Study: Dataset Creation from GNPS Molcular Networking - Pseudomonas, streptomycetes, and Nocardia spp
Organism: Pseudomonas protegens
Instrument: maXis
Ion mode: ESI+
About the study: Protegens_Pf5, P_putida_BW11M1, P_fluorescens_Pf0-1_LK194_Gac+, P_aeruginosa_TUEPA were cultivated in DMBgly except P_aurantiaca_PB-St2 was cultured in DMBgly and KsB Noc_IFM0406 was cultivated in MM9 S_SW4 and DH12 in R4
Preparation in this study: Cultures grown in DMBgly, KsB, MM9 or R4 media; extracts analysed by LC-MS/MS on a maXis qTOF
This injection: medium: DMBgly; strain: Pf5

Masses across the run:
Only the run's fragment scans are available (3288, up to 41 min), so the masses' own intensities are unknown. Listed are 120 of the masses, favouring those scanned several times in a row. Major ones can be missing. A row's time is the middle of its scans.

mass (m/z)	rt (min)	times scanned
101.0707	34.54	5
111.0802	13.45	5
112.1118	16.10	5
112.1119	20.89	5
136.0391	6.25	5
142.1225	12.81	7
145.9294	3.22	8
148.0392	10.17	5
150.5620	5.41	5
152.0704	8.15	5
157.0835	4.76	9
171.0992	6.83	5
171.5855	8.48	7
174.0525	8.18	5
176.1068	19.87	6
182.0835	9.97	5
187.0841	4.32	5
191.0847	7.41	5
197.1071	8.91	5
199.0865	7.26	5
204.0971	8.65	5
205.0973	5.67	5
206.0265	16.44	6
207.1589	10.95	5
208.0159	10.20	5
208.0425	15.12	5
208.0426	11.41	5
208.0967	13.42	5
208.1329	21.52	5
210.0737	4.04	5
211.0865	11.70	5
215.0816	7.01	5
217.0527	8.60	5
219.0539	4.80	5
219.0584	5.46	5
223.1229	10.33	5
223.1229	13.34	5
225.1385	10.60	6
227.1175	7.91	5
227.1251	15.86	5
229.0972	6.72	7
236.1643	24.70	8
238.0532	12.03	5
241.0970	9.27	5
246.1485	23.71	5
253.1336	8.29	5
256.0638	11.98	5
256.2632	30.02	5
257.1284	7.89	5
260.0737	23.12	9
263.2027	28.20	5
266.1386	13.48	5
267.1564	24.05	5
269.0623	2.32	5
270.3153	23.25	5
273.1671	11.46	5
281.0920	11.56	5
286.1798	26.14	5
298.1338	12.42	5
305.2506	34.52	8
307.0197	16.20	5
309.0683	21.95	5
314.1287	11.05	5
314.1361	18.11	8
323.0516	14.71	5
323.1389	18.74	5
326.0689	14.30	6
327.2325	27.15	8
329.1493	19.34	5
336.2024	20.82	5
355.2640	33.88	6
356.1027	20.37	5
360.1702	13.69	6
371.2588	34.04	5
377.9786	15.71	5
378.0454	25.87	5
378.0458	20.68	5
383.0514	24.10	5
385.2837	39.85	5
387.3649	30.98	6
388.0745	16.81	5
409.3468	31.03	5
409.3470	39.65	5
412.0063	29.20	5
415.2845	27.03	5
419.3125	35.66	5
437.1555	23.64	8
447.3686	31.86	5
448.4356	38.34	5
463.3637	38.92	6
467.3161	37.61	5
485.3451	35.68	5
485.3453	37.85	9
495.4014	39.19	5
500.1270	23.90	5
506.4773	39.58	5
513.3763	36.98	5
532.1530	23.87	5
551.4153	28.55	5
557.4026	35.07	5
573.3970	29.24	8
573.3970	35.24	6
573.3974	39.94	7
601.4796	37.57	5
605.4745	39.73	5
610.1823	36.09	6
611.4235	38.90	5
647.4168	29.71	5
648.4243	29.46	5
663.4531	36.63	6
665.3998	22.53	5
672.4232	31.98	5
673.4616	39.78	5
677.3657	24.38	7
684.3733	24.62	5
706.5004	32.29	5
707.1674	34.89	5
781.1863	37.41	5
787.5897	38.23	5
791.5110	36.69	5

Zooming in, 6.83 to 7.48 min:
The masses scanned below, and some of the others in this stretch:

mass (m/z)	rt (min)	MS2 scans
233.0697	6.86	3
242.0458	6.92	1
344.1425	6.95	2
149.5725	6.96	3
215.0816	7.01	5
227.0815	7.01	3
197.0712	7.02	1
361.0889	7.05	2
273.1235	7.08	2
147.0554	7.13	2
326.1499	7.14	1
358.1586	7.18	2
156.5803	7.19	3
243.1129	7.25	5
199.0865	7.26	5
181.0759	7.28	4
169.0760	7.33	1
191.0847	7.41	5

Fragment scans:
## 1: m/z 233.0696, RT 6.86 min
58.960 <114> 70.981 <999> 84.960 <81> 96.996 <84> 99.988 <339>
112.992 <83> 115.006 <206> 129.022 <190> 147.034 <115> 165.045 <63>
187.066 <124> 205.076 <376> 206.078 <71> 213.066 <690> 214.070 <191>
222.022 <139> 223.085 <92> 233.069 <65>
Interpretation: Likely calcium adduct ion: CaC8H17O5+.

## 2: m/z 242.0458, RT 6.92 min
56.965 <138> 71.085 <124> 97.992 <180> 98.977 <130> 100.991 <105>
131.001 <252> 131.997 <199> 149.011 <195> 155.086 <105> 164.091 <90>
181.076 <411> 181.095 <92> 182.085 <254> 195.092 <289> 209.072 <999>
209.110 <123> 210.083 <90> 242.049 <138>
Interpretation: No formula scored well. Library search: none.

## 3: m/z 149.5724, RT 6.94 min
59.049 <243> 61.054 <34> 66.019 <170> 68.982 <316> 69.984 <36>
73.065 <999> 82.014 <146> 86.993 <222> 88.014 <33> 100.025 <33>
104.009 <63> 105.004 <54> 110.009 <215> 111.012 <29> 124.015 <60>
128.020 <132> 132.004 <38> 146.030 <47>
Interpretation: No formula scored well. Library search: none.

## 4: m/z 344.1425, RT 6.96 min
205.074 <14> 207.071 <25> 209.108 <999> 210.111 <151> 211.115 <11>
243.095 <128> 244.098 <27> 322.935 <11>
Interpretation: Candidate ion formulas, none certain: C18H22N3O2S+, score 0.84. Top candidate: [M+H]+ of C18H21N3O2S. If C18H22N3O2S+: peaks explained: 243.095 C14H15N2S+, 209.108 C14H13N2+. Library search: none.

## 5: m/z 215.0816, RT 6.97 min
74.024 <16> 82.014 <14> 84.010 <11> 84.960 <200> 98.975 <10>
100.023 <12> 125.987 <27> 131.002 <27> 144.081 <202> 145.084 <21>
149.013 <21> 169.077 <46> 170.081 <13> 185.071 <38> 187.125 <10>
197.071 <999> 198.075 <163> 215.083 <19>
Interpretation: Likely formula C12H10N2O2 ([M+H]+, ion C12H11N2O2+).
Peak formulas, by exact mass:
215.083 = C12H11N2O2+ (precursor)
197.071 = C12H9N2O+ (H2O lost)
169.077 = C11H9N2+ (CH2O2 lost)
144.081 = C10H10N+ (C2HNO2 lost)

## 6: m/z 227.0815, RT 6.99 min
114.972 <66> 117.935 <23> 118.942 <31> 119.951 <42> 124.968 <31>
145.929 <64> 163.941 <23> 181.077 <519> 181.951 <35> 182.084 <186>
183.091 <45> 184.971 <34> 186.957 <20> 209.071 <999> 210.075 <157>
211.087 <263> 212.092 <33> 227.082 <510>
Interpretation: Likely formula C13H10N2O2 ([M+H]+, ion C13H11N2O2+).
Chance of each structure for C13H10N2O2 [M+H]+:
5,10-dihydrophenazine-1-carboxylic acid, O=C(O)c1cccc2c1Nc1ccccc1N2 14%
something else 86%
Peak formulas, by exact mass:
227.082 = C13H11N2O2+ (precursor)
209.071 = C13H9N2O+ (H2O lost)
182.084 = C12H10N2+•
181.077 = C12H9N2+ (CH2O2 lost)

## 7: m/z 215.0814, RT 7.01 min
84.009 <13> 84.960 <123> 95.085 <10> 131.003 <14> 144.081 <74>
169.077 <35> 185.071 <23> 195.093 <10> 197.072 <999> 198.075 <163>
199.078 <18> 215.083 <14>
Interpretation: Likely formula C12H10N2O2 ([M+H]+, ion C12H11N2O2+).
Peak formulas, by exact mass:
215.083 = C12H11N2O2+ (precursor)
197.072 = C12H9N2O+ (H2O lost)
144.081 = C10H10N+ (C2HNO2 lost)

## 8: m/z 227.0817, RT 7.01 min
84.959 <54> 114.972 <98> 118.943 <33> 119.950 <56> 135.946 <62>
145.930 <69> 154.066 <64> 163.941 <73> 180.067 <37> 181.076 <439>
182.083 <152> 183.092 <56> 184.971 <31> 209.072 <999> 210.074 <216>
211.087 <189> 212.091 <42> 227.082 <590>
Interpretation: Likely formula C13H10N2O2 ([M+H]+, ion C13H11N2O2+).
Chance of each structure for C13H10N2O2 [M+H]+:
5,10-dihydrophenazine-1-carboxylic acid, O=C(O)c1cccc2c1Nc1ccccc1N2 14%
something else 86%
Peak formulas, by exact mass:
227.082 = C13H11N2O2+ (precursor)
209.072 = C13H9N2O+ (H2O lost)
183.092 = C12H11N2+ (CO2 lost)
181.076 = C12H9N2+ (CH2O2 lost)
154.066 = C11H8N+ (C2H3NO2 lost)

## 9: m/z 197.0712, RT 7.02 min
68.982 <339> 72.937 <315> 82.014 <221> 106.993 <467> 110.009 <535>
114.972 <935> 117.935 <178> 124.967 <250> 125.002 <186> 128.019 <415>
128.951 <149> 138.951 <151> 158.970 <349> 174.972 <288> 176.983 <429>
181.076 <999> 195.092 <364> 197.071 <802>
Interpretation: Ion formula probably C12H9N2O+. Another ion of the same compound would help confirm this. Some main peaks are unassigned, so the spectrum may be mixed.

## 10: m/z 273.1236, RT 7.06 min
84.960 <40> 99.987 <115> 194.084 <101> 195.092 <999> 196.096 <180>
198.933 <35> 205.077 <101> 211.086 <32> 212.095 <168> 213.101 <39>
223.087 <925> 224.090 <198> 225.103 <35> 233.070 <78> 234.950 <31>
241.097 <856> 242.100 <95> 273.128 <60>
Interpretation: Likely formula C15H16N2O3 ([M+H]+, ion C15H17N2O3+).
Peak formulas, by exact mass:
241.097 = C14H13N2O2+ (CH4O lost)
223.087 = C14H11N2O+
212.095 = C13H12N2O+•
205.077 = C14H9N2+
195.092 = C13H11N2+ (C2H6O3 lost)
194.084 = C13H10N2+•

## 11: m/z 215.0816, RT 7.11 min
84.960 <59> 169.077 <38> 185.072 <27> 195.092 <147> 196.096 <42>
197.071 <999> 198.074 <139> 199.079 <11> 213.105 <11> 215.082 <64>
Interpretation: Likely formula C12H10N2O2 ([M+H]+, ion C12H11N2O2+).
Peak formulas, by exact mass:
215.082 = C12H11N2O2+ (precursor)
197.071 = C12H9N2O+ (H2O lost)

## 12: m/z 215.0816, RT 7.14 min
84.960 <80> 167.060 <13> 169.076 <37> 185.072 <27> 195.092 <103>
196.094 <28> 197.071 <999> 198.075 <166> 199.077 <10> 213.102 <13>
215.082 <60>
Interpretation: Likely formula C12H10N2O2 ([M+H]+, ion C12H11N2O2+).
Peak formulas, by exact mass:
215.082 = C12H11N2O2+ (precursor)
197.071 = C12H9N2O+ (H2O lost)

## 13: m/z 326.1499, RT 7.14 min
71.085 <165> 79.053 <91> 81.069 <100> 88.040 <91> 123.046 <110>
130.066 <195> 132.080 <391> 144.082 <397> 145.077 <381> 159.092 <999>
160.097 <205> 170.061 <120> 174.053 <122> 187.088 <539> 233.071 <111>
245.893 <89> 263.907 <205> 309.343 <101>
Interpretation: Ion formula probably C18H20N3O3+.
Peak formulas, by exact mass:
233.071 = C15H9N2O+
187.088 = C11H11N2O+
170.061 = C11H8NO+
159.092 = C10H11N2+
145.077 = C9H9N2+
132.080 = C9H10N+
130.066 = C9H8N+
88.040 = C3H6NO2+
81.069 = C6H9+
79.053 = C6H7+
71.085 = C5H11+

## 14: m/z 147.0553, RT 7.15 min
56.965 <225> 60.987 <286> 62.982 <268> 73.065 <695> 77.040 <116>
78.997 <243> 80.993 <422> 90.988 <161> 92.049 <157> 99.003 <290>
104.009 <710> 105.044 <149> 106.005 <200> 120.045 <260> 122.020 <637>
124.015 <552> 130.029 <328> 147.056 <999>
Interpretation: Likely formula C8H6N2O ([M+H]+, ion C8H7N2O+). Some main peaks are unassigned, so the spectrum may be mixed.

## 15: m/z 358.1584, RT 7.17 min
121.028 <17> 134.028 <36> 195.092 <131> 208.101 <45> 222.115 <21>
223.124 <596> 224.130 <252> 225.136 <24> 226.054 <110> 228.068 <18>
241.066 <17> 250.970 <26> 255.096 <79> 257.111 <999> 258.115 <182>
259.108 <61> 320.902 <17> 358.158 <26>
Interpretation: Candidate ion formulas, none certain: C19H24N3O2S+, score 0.14. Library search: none.

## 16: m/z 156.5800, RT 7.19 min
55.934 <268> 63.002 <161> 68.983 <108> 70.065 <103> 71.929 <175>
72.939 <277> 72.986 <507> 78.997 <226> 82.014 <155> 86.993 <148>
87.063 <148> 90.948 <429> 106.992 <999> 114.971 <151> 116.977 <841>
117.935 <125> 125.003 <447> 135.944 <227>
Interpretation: Reads as inorganic or metal-containing ion.

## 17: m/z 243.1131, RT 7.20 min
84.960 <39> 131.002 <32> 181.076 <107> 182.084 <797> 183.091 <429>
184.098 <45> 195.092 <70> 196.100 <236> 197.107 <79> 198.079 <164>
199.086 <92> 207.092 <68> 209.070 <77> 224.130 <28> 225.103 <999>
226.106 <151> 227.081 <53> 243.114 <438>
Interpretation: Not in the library, but it fragments like Velnacrine (Nc1c2c(nc3ccccc13)CCCC2O) offset by +27.9949 = +CO. Ion C14H15N2O2+, neutral C14H14N2O2. The formula is firmer than the structure.
Peak formulas, by exact mass:
243.114 = C14H15N2O2+ (precursor)
225.103 = C14H13N2O+ (H2O lost)
197.107 = C13H13N2+ (CH2O2 lost)
196.100 = C13H12N2+•
195.092 = C13H11N2+ (CH4O2 lost)
183.091 = C12H11N2+ (C2H4O2 lost)
182.084 = C12H10N2+•
181.076 = C12H9N2+ (C2H6O2 lost)

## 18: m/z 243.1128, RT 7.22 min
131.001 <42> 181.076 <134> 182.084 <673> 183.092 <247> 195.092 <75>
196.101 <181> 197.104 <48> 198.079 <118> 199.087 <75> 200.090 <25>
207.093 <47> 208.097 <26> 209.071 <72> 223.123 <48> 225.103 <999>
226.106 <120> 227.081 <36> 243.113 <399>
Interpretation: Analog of Velnacrine (Nc1c2c(nc3ccccc13)CCCC2O); mass difference +27.9949, +CO. That gives C14H14N2O2 ([M+H]+). The scaffold is a hypothesis.
Peak formulas, by exact mass:
243.113 = C14H15N2O2+ (precursor)
225.103 = C14H13N2O+ (H2O lost)
209.071 = C13H9N2O+
196.101 = C13H12N2+•
195.092 = C13H11N2+ (CH4O2 lost)
183.092 = C12H11N2+ (C2H4O2 lost)
182.084 = C12H10N2+•
181.076 = C12H9N2+ (C2H6O2 lost)

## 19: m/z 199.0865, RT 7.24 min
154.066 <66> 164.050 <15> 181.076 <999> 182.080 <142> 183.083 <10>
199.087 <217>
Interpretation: Ion formula C12H11N2O+; adduct and structure open.
Peak formulas, by exact mass:
199.087 = C12H11N2O+ (precursor)
181.076 = C12H9N2+ (H2O lost)
154.066 = C11H8N+ (CH3NO lost)

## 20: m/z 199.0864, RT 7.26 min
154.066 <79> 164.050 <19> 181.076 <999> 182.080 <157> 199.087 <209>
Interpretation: Likely formula C12H10N2O ([M+H]+, ion C12H11N2O+).
Peak formulas, by exact mass:
199.087 = C12H11N2O+ (precursor)
181.076 = C12H9N2+ (H2O lost)
154.066 = C11H8N+ (CH3NO lost)

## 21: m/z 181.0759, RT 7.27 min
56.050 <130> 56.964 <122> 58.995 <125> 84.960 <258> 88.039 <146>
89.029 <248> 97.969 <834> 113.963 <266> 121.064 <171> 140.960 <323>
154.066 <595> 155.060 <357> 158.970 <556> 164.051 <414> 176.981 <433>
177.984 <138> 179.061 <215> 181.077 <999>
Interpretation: Ion formula C12H9N2+; adduct and structure open. This scan alone may not settle the call. Some main peaks are unassigned, so the spectrum may be mixed.

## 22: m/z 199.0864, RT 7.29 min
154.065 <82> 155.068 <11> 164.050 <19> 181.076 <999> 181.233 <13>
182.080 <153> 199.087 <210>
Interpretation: Ion formula C12H11N2O+; adduct and structure open.
Peak formulas, by exact mass:
199.087 = C12H11N2O+ (precursor)
181.076 = C12H9N2+ (H2O lost)
154.065 = C11H8N+ (CH3NO lost)

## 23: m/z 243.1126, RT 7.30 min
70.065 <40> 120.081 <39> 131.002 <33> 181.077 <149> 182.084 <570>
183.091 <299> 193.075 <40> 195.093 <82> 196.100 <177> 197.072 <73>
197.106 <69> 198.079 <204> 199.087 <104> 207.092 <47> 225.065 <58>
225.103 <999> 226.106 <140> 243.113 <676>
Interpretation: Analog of Velnacrine (Nc1c2c(nc3ccccc13)CCCC2O); mass difference +27.9949, +CO. Likely C14H14N2O2, observed as [M+H]+. The formula is firmer than the structure.
Peak formulas, by exact mass:
243.113 = C14H15N2O2+ (precursor)
225.103 = C14H13N2O+ (H2O lost)
197.072 = C12H9N2O+ (C2H6O lost)
196.100 = C13H12N2+•
183.091 = C12H11N2+ (C2H4O2 lost)
182.084 = C12H10N2+•
181.077 = C12H9N2+ (C2H6O2 lost)

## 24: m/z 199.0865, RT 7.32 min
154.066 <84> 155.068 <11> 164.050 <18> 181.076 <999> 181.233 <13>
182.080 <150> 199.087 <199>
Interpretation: Ion formula C12H11N2O+; adduct and structure open.
Peak formulas, by exact mass:
199.087 = C12H11N2O+ (precursor)
181.076 = C12H9N2+ (H2O lost)
154.066 = C11H8N+ (CH3NO lost)

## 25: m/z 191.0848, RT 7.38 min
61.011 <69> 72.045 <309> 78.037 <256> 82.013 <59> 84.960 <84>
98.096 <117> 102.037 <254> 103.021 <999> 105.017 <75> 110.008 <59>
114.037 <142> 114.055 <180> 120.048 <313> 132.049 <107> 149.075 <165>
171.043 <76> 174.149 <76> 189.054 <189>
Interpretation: Likely formula C7H14N2O2S ([M+H]+, ion C7H15N2O2S+). Likely class: Carboxylic acids and derivatives.
Peak formulas, by exact mass:
149.075 = C5H13N2OS+ (C2H2O lost)
132.049 = C5H10NOS+ (C2H5NO lost)
120.048 = C4H10NOS+ (C3H5NO lost)
114.055 = C5H8NO2+ (C2H7NS lost)
114.037 = C5H8NS+ (C2H7NO2 lost)
103.021 = C4H7OS+ (C3H8N2O lost)
102.037 = C4H8NS+ (C3H7NO2 lost)
98.096 = C6H12N+ (CH3NO2S lost)
78.037 = C2H8NS+
72.045 = C3H6NO+
61.011 = C2H5S+

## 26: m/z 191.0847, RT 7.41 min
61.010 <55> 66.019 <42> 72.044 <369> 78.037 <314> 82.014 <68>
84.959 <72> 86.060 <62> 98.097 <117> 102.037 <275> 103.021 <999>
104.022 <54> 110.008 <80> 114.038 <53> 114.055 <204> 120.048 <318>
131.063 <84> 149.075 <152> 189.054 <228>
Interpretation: Likely formula C7H14N2O2S ([M+H]+, ion C7H15N2O2S+). Likely class: Carboxylic acids and derivatives.
Peak formulas, by exact mass:
149.075 = C5H13N2OS+ (C2H2O lost)
131.063 = C5H11N2S+ (C2H4O2 lost)
120.048 = C4H10NOS+ (C3H5NO lost)
114.055 = C5H8NO2+ (C2H7NS lost)
114.038 = C5H8NS+ (C2H7NO2 lost)
103.021 = C4H7OS+ (C3H8N2O lost)
102.037 = C4H8NS+ (C3H7NO2 lost)
98.097 = C6H12N+ (CH3NO2S lost)
86.060 = C4H8NO+
78.037 = C2H8NS+
72.044 = C3H6NO+
61.010 = C2H5S+

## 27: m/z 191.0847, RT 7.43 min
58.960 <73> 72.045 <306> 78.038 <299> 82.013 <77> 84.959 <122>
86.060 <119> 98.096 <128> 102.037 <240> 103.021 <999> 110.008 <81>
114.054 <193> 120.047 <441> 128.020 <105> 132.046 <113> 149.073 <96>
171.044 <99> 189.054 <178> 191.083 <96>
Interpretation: Likely formula C7H14N2O2S ([M+H]+, ion C7H15N2O2S+). Likely class: Carboxylic acids and derivatives.
Peak formulas, by exact mass:
191.083 = C7H15N2O2S+ (precursor)
120.047 = C4H10NOS+ (C3H5NO lost)
114.054 = C5H8NO2+ (C2H7NS lost)
103.021 = C4H7OS+ (C3H8N2O lost)
102.037 = C4H8NS+ (C3H7NO2 lost)
98.096 = C6H12N+ (CH3NO2S lost)
86.060 = C4H8NO+
78.038 = C2H8NS+
72.045 = C3H6NO+

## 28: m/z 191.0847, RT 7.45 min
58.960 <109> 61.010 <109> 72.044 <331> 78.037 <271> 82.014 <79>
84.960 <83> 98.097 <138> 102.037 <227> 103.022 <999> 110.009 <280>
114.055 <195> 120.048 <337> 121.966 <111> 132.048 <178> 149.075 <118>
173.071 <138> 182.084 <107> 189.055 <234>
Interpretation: Likely formula C7H14N2O2S ([M+H]+, ion C7H15N2O2S+). Likely class: Carboxylic acids and derivatives.
Peak formulas, by exact mass:
149.075 = C5H13N2OS+ (C2H2O lost)
132.048 = C5H10NOS+ (C2H5NO lost)
120.048 = C4H10NOS+ (C3H5NO lost)
114.055 = C5H8NO2+ (C2H7NS lost)
103.022 = C4H7OS+ (C3H8N2O lost)
102.037 = C4H8NS+ (C3H7NO2 lost)
98.097 = C6H12N+ (CH3NO2S lost)
78.037 = C2H8NS+
72.044 = C3H6NO+
61.010 = C2H5S+

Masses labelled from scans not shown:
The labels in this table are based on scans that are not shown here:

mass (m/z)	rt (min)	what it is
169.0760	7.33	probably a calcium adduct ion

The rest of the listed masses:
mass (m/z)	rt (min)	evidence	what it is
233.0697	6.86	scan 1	probably a calcium adduct ion
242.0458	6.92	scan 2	unlabelled
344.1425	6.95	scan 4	unlabelled
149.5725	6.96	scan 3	unlabelled
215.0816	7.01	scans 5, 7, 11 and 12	probably C12H10N2O2 [M+H]+
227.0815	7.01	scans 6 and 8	probably C13H10N2O2 [M+H]+
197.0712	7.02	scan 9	tentatively C12H9N2O+ (the spectrum may be mixed)
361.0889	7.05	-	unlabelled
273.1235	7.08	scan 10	probably C15H16N2O3 [M+H]+
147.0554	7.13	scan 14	probably C8H6N2O [M+H]+ (the spectrum may be mixed)
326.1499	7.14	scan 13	tentatively C18H20N3O3+
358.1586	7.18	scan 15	unlabelled
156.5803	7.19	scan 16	probably an inorganic or metal-containing ion
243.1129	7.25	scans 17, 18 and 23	probably C14H14N2O2 [M+H]+
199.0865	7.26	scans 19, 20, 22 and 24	probably C12H10N2O [M+H]+
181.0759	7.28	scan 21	probably C12H9N2+ (the spectrum may be mixed)
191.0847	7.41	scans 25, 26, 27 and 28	probably C7H14N2O2S [M+H]+